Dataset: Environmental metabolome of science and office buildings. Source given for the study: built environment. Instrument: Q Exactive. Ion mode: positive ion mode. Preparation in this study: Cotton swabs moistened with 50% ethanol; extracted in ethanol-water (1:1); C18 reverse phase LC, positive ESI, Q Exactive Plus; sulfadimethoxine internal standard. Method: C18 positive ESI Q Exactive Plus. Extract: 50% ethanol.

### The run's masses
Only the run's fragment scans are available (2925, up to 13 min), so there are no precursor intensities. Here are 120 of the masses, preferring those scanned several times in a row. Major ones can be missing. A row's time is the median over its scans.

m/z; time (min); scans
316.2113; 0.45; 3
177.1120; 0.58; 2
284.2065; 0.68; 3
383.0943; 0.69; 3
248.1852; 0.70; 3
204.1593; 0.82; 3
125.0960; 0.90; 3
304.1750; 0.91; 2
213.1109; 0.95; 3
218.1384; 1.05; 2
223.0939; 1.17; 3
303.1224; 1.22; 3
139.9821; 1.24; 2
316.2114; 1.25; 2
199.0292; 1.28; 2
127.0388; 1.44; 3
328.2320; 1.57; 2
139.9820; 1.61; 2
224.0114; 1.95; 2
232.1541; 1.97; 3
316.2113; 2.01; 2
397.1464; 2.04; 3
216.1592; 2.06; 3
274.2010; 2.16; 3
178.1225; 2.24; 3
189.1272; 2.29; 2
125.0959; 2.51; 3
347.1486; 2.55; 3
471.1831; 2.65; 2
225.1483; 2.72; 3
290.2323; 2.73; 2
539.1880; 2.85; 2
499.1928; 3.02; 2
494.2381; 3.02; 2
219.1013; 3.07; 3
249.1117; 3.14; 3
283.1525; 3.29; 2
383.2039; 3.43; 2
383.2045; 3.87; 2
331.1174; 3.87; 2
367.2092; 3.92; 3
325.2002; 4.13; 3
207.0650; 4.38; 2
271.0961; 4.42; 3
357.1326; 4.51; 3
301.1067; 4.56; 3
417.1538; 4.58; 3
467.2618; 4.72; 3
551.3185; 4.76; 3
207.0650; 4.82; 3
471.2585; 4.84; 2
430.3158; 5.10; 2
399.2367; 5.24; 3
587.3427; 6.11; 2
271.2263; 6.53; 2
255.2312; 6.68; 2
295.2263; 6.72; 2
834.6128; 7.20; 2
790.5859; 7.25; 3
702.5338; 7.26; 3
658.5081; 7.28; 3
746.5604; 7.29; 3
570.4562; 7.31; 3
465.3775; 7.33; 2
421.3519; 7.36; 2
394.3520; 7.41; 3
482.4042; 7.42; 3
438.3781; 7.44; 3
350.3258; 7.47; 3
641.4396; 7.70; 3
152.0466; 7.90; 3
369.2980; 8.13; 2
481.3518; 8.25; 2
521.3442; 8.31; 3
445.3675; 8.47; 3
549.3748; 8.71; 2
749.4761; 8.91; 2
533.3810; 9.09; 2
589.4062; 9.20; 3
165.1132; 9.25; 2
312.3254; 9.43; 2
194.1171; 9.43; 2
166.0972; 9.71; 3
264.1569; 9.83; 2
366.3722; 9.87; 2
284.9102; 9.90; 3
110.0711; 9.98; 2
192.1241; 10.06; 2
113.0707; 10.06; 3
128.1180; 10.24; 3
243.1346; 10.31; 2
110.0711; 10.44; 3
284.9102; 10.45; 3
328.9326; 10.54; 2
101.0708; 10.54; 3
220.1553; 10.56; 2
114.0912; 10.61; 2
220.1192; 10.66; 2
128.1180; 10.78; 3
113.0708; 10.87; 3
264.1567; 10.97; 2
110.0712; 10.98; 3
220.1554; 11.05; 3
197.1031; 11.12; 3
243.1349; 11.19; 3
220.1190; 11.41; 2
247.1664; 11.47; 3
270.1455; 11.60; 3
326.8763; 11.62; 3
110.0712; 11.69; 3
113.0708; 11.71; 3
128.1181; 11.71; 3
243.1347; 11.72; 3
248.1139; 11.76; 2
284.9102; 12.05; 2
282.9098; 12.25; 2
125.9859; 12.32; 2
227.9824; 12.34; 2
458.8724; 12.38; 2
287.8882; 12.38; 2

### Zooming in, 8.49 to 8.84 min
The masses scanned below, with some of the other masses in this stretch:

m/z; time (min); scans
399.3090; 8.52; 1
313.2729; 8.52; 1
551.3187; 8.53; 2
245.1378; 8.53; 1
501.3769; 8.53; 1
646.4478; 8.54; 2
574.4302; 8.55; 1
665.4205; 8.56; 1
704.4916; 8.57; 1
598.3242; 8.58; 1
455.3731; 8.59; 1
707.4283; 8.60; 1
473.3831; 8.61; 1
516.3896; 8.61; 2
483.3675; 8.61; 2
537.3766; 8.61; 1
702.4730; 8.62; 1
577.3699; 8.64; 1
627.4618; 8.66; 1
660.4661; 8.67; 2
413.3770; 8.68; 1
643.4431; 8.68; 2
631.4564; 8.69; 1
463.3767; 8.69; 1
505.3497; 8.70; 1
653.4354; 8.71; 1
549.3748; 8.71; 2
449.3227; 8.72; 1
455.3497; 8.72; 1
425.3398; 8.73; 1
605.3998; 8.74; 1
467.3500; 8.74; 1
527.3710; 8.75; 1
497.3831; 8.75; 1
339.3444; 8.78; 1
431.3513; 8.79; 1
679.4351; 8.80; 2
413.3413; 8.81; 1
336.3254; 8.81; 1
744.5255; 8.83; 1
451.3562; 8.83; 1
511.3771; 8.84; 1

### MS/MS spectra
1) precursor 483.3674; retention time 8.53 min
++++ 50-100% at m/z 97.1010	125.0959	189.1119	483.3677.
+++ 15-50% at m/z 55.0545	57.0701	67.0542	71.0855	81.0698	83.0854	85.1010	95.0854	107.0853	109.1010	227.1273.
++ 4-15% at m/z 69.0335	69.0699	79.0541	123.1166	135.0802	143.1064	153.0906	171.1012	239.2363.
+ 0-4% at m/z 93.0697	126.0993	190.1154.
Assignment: Tentative composition C28H51O6+. May be an in-source fragment. (p = 0.68).
Peak formulas, by exact mass: 483.3677 C28H51O6+ (precursor); 239.2363 C16H31O+; 227.1273 C12H19O4+; 189.1119 C9H17O4+; 171.1012 C9H15O3+; 153.0906 C9H13O2+; 143.1064 C8H15O2+; 135.0802 C9H11O+; 123.1166 C9H15+; 109.1010 C8H13+; 107.0853 C8H11+; 97.1010 C7H13+; 95.0854 C7H11+; 93.0697 C7H9+; 85.1010 C6H13+; 83.0854 C6H11+; 81.0698 C6H9+; 79.0541 C6H7+; 71.0855 C5H11+; 69.0699 C5H9+; 69.0335 C4H5O+; 67.0542 C5H7+; 57.0701 C4H9+; 55.0545 C4H7+

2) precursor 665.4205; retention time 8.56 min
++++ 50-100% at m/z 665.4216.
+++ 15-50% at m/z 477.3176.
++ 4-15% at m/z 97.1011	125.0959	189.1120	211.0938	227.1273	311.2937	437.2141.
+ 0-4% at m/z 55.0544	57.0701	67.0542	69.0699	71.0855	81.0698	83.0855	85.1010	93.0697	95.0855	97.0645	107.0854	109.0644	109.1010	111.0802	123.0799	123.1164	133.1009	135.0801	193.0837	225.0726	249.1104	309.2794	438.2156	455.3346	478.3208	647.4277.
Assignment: Tentative composition C35H62NaO10+.
Peak formulas, by exact mass: 665.4216 C35H62NaO10+ (precursor); 477.3176 C26H46NaO6+; 437.2141 C21H34NaO8+; 311.2937 C20H39O2+; 309.2794 C20H37O2+; 227.1273 C12H19O4+; 225.0726 C9H14NaO5+; 211.0938 C9H16NaO4+; 193.0837 C9H14NaO3+; 189.1120 C9H17O4+; 135.0801 C9H11O+; 133.1009 C10H13+; 123.1164 C9H15+; 123.0799 C8H11O+; 111.0802 C7H11O+; 109.1010 C8H13+; 109.0644 C7H9O+; 107.0854 C8H11+; 97.1011 C7H13+; 97.0645 C6H9O+; 95.0855 C7H11+; 93.0697 C7H9+; 85.1010 C6H13+; 83.0855 C6H11+; 81.0698 C6H9+; 71.0855 C5H11+; 69.0699 C5H9+; 67.0542 C5H7+; 57.0701 C4H9+; 55.0544 C4H7+

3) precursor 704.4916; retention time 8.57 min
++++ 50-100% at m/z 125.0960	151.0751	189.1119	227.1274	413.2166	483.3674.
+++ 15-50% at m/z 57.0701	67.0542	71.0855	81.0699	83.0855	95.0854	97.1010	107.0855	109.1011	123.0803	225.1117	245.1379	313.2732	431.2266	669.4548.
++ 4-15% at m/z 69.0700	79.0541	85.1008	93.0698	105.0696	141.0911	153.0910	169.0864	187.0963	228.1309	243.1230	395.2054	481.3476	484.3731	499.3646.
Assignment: Tentative composition C37H70NO11+.
Peak formulas, by exact mass: 669.4548 C37H65O10+; 483.3674 C28H51O6+; 431.2266 C21H35O9+; 313.2732 C19H37O3+; 245.1379 C12H21O5+; 243.1230 C12H19O5+; 227.1274 C12H19O4+; 225.1117 C12H17O4+; 189.1119 C9H17O4+; 187.0963 C9H15O4+; 169.0864 C9H13O3+; 153.0910 C9H13O2+; 151.0751 C9H11O2+; 141.0911 C8H13O2+; 123.0803 C8H11O+; 109.1011 C8H13+; 107.0855 C8H11+; 105.0696 C8H9+; 97.1010 C7H13+; 95.0854 C7H11+; 93.0698 C7H9+; 85.1008 C6H13+; 83.0855 C6H11+; 81.0699 C6H9+; 79.0541 C6H7+; 71.0855 C5H11+; 69.0700 C5H9+; 67.0542 C5H7+; 57.0701 C4H9+

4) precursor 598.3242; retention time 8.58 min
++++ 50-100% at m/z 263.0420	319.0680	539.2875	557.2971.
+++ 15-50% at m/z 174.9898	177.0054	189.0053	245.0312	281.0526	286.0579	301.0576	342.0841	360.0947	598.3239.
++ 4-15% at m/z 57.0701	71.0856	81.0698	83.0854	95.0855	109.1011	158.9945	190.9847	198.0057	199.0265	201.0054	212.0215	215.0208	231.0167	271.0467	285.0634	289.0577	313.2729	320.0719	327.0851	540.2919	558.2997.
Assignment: Fragments with one fitting formula: 109.1011 C8H13+, 95.0855 C7H11+, 83.0854 C6H11+, 81.0698 C6H9+, 71.0856 C5H11+, 57.0701 C4H9+. No confident formula. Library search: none.

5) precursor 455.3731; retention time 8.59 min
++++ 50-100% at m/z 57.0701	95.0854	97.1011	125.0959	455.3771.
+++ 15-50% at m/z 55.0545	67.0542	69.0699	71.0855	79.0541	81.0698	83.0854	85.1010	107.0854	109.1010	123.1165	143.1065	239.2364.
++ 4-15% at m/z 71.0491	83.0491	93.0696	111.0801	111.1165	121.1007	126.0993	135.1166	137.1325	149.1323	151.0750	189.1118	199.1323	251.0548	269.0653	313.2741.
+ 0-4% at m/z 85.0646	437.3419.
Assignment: Candidate ion formulas, none certain: C27H51O5+ 0.87. If right, neutral C27H50O5, [M+H]+. Under C27H51O5+: assigned product ions: 313.2741 C19H37O3+, 239.2364 C16H31O+, 199.1323 C11H19O3+, 189.1118 C9H17O4+, 151.0750 C9H11O2+, 149.1323 C11H17+, 143.1065 C8H15O2+, 137.1325 C10H17+, 135.1166 C10H15+, 123.1165 C9H15+, 111.1165 C8H15+, 111.0801 C7H11O+, 109.1010 C8H13+, 107.0854 C8H11+, 97.1011 C7H13+, 95.0854 C7H11+, 93.0696 C7H9+, 85.1010 C6H13+, 85.0646 C5H9O+, 83.0854 C6H11+, 83.0491 C5H7O+, 81.0698 C6H9+, 79.0541 C6H7+, 71.0855 C5H11+, 71.0491 C4H7O+, 69.0699 C5H9+, 67.0542 C5H7+, 57.0701 C4H9+, 55.0545 C4H7+. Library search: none.

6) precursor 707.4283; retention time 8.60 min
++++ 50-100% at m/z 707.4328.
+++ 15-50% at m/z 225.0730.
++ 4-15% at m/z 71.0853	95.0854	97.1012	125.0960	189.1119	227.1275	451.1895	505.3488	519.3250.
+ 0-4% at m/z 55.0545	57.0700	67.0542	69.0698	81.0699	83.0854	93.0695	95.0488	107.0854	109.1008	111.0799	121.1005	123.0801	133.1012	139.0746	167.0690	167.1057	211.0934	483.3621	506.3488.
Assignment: Fragments with one fitting formula: 133.1012 C10H13+, 123.0801 C8H11O+, 111.0799 C7H11O+, 109.1008 C8H13+, 107.0854 C8H11+, 97.1012 C7H13+, 95.0854 C7H11+, 95.0488 C6H7O+, 93.0695 C7H9+, 83.0854 C6H11+, 81.0699 C6H9+, 71.0853 C5H11+, 69.0698 C5H9+, 67.0542 C5H7+, 57.0700 C4H9+, 55.0545 C4H7+. No confident formula. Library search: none.

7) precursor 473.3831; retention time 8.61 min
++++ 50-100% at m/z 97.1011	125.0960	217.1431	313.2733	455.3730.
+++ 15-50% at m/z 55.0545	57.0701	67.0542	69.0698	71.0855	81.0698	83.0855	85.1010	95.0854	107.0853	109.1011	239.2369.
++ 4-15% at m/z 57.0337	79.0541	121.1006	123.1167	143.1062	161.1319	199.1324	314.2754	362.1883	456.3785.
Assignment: Tentative composition C27H53O6+.
Peak formulas, by exact mass: 455.3730 C27H51O5+; 313.2733 C19H37O3+; 239.2369 C16H31O+; 217.1431 C11H21O4+; 199.1324 C11H19O3+; 161.1319 C12H17+; 143.1062 C8H15O2+; 123.1167 C9H15+; 109.1011 C8H13+; 107.0853 C8H11+; 97.1011 C7H13+; 95.0854 C7H11+; 85.1010 C6H13+; 83.0855 C6H11+; 81.0698 C6H9+; 79.0541 C6H7+; 71.0855 C5H11+; 69.0698 C5H9+; 67.0542 C5H7+; 57.0701 C4H9+; 57.0337 C3H5O+; 55.0545 C4H7+

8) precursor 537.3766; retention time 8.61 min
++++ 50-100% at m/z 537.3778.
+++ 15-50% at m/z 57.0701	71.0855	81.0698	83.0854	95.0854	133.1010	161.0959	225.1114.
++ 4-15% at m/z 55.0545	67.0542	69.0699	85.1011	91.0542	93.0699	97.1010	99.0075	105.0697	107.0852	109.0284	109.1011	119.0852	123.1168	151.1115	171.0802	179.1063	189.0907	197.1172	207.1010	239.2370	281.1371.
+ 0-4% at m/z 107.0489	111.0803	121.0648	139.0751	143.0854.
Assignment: Tentative composition C29H54NaO7+.
Peak formulas, by exact mass: 537.3778 C29H54NaO7+ (precursor); 281.1371 C15H21O5+; 239.2370 C16H31O+; 225.1114 C12H17O4+; 207.1010 C12H15O3+; 197.1172 C11H17O3+; 189.0907 C12H13O2+; 179.1063 C11H15O2+; 171.0802 C12H11O+; 161.0959 C11H13O+; 151.1115 C10H15O+; 143.0854 C11H11+; 139.0751 C8H11O2+; 133.1010 C10H13+; 123.1168 C9H15+; 121.0648 C8H9O+; 119.0852 C9H11+; 111.0803 C7H11O+; 109.1011 C8H13+; 109.0284 C6H5O2+; 107.0852 C8H11+; 107.0489 C7H7O+; 105.0697 C8H9+; 99.0075 C4H3O3+; 97.1010 C7H13+; 95.0854 C7H11+; 93.0699 C7H9+; 91.0542 C7H7+; 85.1011 C6H13+; 83.0854 C6H11+; 81.0698 C6H9+; 71.0855 C5H11+; 69.0699 C5H9+; 67.0542 C5H7+; 57.0701 C4H9+; 55.0545 C4H7+

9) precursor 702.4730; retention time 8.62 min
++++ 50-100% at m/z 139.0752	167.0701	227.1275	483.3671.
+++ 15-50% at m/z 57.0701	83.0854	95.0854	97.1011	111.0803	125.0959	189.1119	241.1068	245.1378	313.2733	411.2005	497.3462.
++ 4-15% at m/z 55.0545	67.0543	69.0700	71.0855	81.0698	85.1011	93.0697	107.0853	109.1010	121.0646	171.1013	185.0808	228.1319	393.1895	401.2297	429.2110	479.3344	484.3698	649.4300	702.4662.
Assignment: Fragments with one fitting formula: 171.1013 C9H15O3+, 167.0701 C9H11O3+, 139.0752 C8H11O2+, 121.0646 C8H9O+, 111.0803 C7H11O+, 109.1010 C8H13+, 107.0853 C8H11+, 97.1011 C7H13+, 95.0854 C7H11+, 93.0697 C7H9+, 85.1011 C6H13+, 83.0854 C6H11+, 81.0698 C6H9+, 71.0855 C5H11+, 69.0700 C5H9+, 67.0543 C5H7+, 57.0701 C4H9+, 55.0545 C4H7+. Candidate ion formulas, none certain: C36H68N3O8S+ 0.12. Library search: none.

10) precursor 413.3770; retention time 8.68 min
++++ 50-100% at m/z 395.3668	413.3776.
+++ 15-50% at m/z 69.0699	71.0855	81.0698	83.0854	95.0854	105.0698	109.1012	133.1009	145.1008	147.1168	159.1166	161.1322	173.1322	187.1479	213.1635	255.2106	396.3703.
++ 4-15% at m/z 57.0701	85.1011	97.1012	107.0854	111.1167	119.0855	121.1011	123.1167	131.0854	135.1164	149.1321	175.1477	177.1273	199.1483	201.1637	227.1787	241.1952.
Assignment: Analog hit: 7alpha-Hydroxycholesterol | CC(C)CCCC(C)C1CCC2C3C(O)C=C4CC(O)CCC4(C)C3CCC12C | [M+H-H2O]+ | delta +28.0313 | +C2H4. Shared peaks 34, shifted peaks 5. Ion formula C29H49O+.
Peak formulas, by exact mass: 413.3776 C29H49O+ (precursor); 395.3668 C29H47+; 255.2106 C19H27+; 241.1952 C18H25+; 227.1787 C17H23+; 213.1635 C16H21+; 201.1637 C15H21+; 199.1483 C15H19+; 187.1479 C14H19+; 177.1273 C12H17O+; 175.1477 C13H19+; 173.1322 C13H17+; 161.1322 C12H17+; 159.1166 C12H15+; 149.1321 C11H17+; 147.1168 C11H15+; 145.1008 C11H13+; 135.1164 C10H15+; 133.1009 C10H13+; 131.0854 C10H11+; 123.1167 C9H15+; 119.0855 C9H11+; 111.1167 C8H15+; 109.1012 C8H13+; 107.0854 C8H11+; 105.0698 C8H9+; 97.1012 C7H13+; 95.0854 C7H11+; 85.1011 C6H13+; 83.0854 C6H11+; 81.0698 C6H9+; 71.0855 C5H11+; 69.0699 C5H9+; 57.0701 C4H9+

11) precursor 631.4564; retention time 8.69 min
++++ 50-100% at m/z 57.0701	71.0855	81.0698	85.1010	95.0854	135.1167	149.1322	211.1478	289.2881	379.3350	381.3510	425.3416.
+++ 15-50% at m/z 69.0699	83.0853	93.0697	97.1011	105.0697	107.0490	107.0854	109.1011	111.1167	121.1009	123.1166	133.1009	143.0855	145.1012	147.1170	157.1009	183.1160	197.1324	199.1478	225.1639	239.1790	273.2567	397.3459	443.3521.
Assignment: C38H63O7+; most likely C38H62O7 as [M+H]+. No structure assigned. (p = 0.91).
Peak formulas, by exact mass: 443.3521 C29H47O3+; 425.3416 C29H45O2+; 397.3459 C28H45O+; 381.3510 C28H45+; 379.3350 C28H43+; 289.2881 C21H37+; 273.2567 C20H33+; 239.1790 C18H23+; 225.1639 C17H21+; 211.1478 C16H19+; 199.1478 C15H19+; 197.1324 C15H17+; 183.1160 C14H15+; 157.1009 C12H13+; 149.1322 C11H17+; 147.1170 C11H15+; 145.1012 C11H13+; 143.0855 C11H11+; 135.1167 C10H15+; 133.1009 C10H13+; 123.1166 C9H15+; 111.1167 C8H15+; 109.1011 C8H13+; 107.0854 C8H11+; 107.0490 C7H7O+; 105.0697 C8H9+; 97.1011 C7H13+; 95.0854 C7H11+; 93.0697 C7H9+; 85.1010 C6H13+; 83.0853 C6H11+; 81.0698 C6H9+; 71.0855 C5H11+; 69.0699 C5H9+; 57.0701 C4H9+

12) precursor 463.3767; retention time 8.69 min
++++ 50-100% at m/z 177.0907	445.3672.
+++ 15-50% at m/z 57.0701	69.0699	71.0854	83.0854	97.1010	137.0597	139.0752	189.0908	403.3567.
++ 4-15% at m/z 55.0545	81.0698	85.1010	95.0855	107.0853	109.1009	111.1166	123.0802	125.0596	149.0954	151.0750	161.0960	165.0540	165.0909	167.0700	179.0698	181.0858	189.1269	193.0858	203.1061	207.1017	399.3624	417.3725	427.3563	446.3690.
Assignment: The ion is C29H51O4+. (p = 0.99).
Peak formulas, by exact mass: 445.3672 C29H49O3+; 427.3563 C29H47O2+; 417.3725 C28H49O2+; 403.3567 C27H47O2+; 399.3624 C28H47O+; 207.1017 C12H15O3+; 203.1061 C13H15O2+; 193.0858 C11H13O3+; 189.1269 C13H17O+; 189.0908 C12H13O2+; 181.0858 C10H13O3+; 179.0698 C10H11O3+; 177.0907 C11H13O2+; 167.0700 C9H11O3+; 165.0909 C10H13O2+; 165.0540 C9H9O3+; 161.0960 C11H13O+; 151.0750 C9H11O2+; 149.0954 C10H13O+; 139.0752 C8H11O2+; 137.0597 C8H9O2+; 125.0596 C7H9O2+; 123.0802 C8H11O+; 111.1166 C8H15+; 109.1009 C8H13+; 107.0853 C8H11+; 97.1010 C7H13+; 95.0855 C7H11+; 85.1010 C6H13+; 83.0854 C6H11+; 81.0698 C6H9+; 71.0854 C5H11+; 69.0699 C5H9+; 57.0701 C4H9+; 55.0545 C4H7+

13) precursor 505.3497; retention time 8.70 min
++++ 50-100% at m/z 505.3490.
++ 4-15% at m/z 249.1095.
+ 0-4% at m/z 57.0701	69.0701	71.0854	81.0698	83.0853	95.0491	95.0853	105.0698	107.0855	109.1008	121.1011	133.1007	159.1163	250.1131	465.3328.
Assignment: C28H50NaO6+; most likely C28H50O6 as [M+Na]+. No structure assigned. (p = 0.94).
Peak formulas, by exact mass: 505.3490 C28H50NaO6+ (precursor); 249.1095 C12H18NaO4+; 159.1163 C12H15+; 133.1007 C10H13+; 109.1008 C8H13+; 107.0855 C8H11+; 105.0698 C8H9+; 95.0853 C7H11+; 95.0491 C6H7O+; 83.0853 C6H11+; 81.0698 C6H9+; 71.0854 C5H11+; 69.0701 C5H9+; 57.0701 C4H9+

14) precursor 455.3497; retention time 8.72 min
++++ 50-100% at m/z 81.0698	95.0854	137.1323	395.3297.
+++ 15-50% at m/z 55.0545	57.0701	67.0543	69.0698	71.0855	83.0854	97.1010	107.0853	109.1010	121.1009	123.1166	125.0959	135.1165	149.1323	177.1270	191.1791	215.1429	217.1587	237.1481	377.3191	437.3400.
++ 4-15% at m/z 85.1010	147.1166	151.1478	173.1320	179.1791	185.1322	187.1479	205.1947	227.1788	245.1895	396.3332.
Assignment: C30H47O3+; most likely C30H46O3 as [M+H]+. No structure assigned. (p = 0.80).
Peak formulas, by exact mass: 437.3400 C30H45O2+; 395.3297 C28H43O+; 377.3191 C28H41+; 245.1895 C17H25O+; 237.1481 C14H21O3+; 227.1788 C17H23+; 217.1587 C15H21O+; 215.1429 C15H19O+; 205.1947 C15H25+; 191.1791 C14H23+; 187.1479 C14H19+; 185.1322 C14H17+; 179.1791 C13H23+; 177.1270 C12H17O+; 173.1320 C13H17+; 151.1478 C11H19+; 149.1323 C11H17+; 147.1166 C11H15+; 137.1323 C10H17+; 135.1165 C10H15+; 123.1166 C9H15+; 109.1010 C8H13+; 107.0853 C8H11+; 97.1010 C7H13+; 95.0854 C7H11+; 85.1010 C6H13+; 83.0854 C6H11+; 81.0698 C6H9+; 71.0855 C5H11+; 69.0698 C5H9+; 67.0543 C5H7+; 57.0701 C4H9+; 55.0545 C4H7+

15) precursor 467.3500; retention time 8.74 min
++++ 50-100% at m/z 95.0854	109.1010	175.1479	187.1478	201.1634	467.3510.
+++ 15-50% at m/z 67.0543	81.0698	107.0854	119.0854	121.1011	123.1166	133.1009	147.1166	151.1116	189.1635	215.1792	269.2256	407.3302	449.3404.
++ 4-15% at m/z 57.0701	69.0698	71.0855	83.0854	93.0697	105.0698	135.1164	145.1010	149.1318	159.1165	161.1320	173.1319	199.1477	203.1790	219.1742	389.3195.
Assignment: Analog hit: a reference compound | CC(=CCCC(C)C1CCC2(C)C3=CCC4C(C)(C)C(=O)CCC4(C)C3CCC12C)C(=O)O | [M+H]+ | delta +12.0000 | +C. (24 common, 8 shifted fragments) So [M+H]+ of C31H46O3. Treat the relationship as a lead only.
Peak formulas, by exact mass: 467.3510 C31H47O3+ (precursor); 449.3404 C31H45O2+; 219.1742 C15H23O+; 215.1792 C16H23+; 203.1790 C15H23+; 201.1634 C15H21+; 199.1477 C15H19+; 189.1635 C14H21+; 187.1478 C14H19+; 175.1479 C13H19+; 173.1319 C13H17+; 161.1320 C12H17+; 159.1165 C12H15+; 149.1318 C11H17+; 147.1166 C11H15+; 145.1010 C11H13+; 135.1164 C10H15+; 133.1009 C10H13+; 123.1166 C9H15+; 119.0854 C9H11+; 109.1010 C8H13+; 107.0854 C8H11+; 105.0698 C8H9+; 95.0854 C7H11+; 93.0697 C7H9+; 83.0854 C6H11+; 81.0698 C6H9+; 69.0698 C5H9+; 67.0543 C5H7+

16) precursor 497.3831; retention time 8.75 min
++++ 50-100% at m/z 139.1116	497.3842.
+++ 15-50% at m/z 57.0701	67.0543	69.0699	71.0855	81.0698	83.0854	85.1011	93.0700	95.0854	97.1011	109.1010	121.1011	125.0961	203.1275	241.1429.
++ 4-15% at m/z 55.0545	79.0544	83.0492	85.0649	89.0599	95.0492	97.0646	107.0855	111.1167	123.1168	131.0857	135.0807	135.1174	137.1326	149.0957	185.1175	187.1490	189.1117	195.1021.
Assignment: Ion C29H53O6+; neutral C29H52O6, RDBE 4; structure open.
Peak formulas, by exact mass: 497.3842 C29H53O6+ (precursor); 241.1429 C13H21O4+; 203.1275 C10H19O4+; 195.1021 C11H15O3+; 189.1117 C9H17O4+; 185.1175 C10H17O3+; 149.0957 C10H13O+; 139.1116 C9H15O+; 137.1326 C10H17+; 135.1174 C10H15+; 135.0807 C9H11O+; 131.0857 C10H11+; 123.1168 C9H15+; 111.1167 C8H15+; 109.1010 C8H13+; 107.0855 C8H11+; 97.1011 C7H13+; 97.0646 C6H9O+; 95.0854 C7H11+; 95.0492 C6H7O+; 93.0700 C7H9+; 85.1011 C6H13+; 85.0649 C5H9O+; 83.0854 C6H11+; 83.0492 C5H7O+; 81.0698 C6H9+; 79.0544 C6H7+; 71.0855 C5H11+; 69.0699 C5H9+; 67.0543 C5H7+; 57.0701 C4H9+; 55.0545 C4H7+

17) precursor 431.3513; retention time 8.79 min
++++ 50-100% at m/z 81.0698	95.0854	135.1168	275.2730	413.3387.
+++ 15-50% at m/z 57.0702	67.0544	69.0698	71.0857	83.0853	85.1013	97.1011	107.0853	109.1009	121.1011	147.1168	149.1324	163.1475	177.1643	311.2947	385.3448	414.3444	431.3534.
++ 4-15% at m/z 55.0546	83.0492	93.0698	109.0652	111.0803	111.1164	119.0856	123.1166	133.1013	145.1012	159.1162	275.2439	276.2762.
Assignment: The ion is C28H47O3+. (p = 1.00).
Peak formulas, by exact mass: 431.3534 C28H47O3+ (precursor); 385.3448 C27H45O+; 311.2947 C20H39O2+; 275.2730 C20H35+; 177.1643 C13H21+; 163.1475 C12H19+; 159.1162 C12H15+; 149.1324 C11H17+; 147.1168 C11H15+; 145.1012 C11H13+; 135.1168 C10H15+; 133.1013 C10H13+; 123.1166 C9H15+; 119.0856 C9H11+; 111.1164 C8H15+; 111.0803 C7H11O+; 109.1009 C8H13+; 109.0652 C7H9O+; 107.0853 C8H11+; 97.1011 C7H13+; 95.0854 C7H11+; 93.0698 C7H9+; 85.1013 C6H13+; 83.0853 C6H11+; 83.0492 C5H7O+; 81.0698 C6H9+; 71.0857 C5H11+; 69.0698 C5H9+; 67.0544 C5H7+; 57.0702 C4H9+; 55.0546 C4H7+

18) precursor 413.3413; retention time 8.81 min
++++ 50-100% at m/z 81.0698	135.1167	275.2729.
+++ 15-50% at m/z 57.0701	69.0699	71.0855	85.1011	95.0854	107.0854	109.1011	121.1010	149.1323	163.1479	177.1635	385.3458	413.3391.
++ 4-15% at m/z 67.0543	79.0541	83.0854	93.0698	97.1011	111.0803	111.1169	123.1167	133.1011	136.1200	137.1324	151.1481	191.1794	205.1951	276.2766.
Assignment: The ion is C28H45O2+. (p = 0.96).
Peak formulas, by exact mass: 413.3391 C28H45O2+ (precursor); 385.3458 C27H45O+; 275.2729 C20H35+; 205.1951 C15H25+; 191.1794 C14H23+; 177.1635 C13H21+; 163.1479 C12H19+; 151.1481 C11H19+; 149.1323 C11H17+; 137.1324 C10H17+; 135.1167 C10H15+; 133.1011 C10H13+; 123.1167 C9H15+; 111.1169 C8H15+; 111.0803 C7H11O+; 109.1011 C8H13+; 107.0854 C8H11+; 97.1011 C7H13+; 95.0854 C7H11+; 93.0698 C7H9+; 85.1011 C6H13+; 83.0854 C6H11+; 81.0698 C6H9+; 79.0541 C6H7+; 71.0855 C5H11+; 69.0699 C5H9+; 67.0543 C5H7+; 57.0701 C4H9+

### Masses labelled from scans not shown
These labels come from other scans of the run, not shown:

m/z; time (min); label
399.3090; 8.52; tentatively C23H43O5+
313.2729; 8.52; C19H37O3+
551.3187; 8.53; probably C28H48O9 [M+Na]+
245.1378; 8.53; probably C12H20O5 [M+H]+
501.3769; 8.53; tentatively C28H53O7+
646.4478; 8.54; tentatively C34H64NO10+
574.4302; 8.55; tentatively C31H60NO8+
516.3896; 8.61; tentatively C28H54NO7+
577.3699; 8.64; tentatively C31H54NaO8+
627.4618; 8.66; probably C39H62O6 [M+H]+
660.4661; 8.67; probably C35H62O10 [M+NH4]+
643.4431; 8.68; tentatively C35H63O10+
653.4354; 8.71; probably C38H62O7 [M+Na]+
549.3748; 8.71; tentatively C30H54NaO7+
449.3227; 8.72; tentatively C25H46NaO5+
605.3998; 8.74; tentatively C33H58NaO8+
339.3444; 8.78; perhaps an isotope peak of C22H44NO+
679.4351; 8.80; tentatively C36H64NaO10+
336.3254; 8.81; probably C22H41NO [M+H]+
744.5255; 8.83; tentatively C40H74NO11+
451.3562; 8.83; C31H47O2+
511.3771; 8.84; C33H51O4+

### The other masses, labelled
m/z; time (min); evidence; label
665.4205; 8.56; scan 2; tentatively C35H62NaO10+
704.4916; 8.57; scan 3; tentatively C37H70NO11+
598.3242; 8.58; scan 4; unknown
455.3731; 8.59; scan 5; unknown
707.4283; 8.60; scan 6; unknown
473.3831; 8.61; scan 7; tentatively C27H53O6+
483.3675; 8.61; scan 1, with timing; probably [M+H]+ of the molecule that gives 505.3497 (C28H50O6)
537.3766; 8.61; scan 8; tentatively C29H54NaO7+
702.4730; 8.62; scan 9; unknown
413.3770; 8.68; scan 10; C29H49O+
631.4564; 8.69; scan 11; probably C38H62O7 [M+H]+
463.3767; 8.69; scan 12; C29H51O4+
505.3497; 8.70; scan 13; probably C28H50O6 [M+Na]+
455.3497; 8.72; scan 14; probably C30H46O3 [M+H]+
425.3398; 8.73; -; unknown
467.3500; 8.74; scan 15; probably C31H46O3 [M+H]+
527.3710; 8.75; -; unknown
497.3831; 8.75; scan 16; C29H53O6+
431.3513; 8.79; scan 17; C28H47O3+
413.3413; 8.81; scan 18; C28H45O2+

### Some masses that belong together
- At 8.70 min, 2 masses probably come from one molecule, C28H50O6: 505.3497 [M+Na]+ and 483.3675 [M+H]+.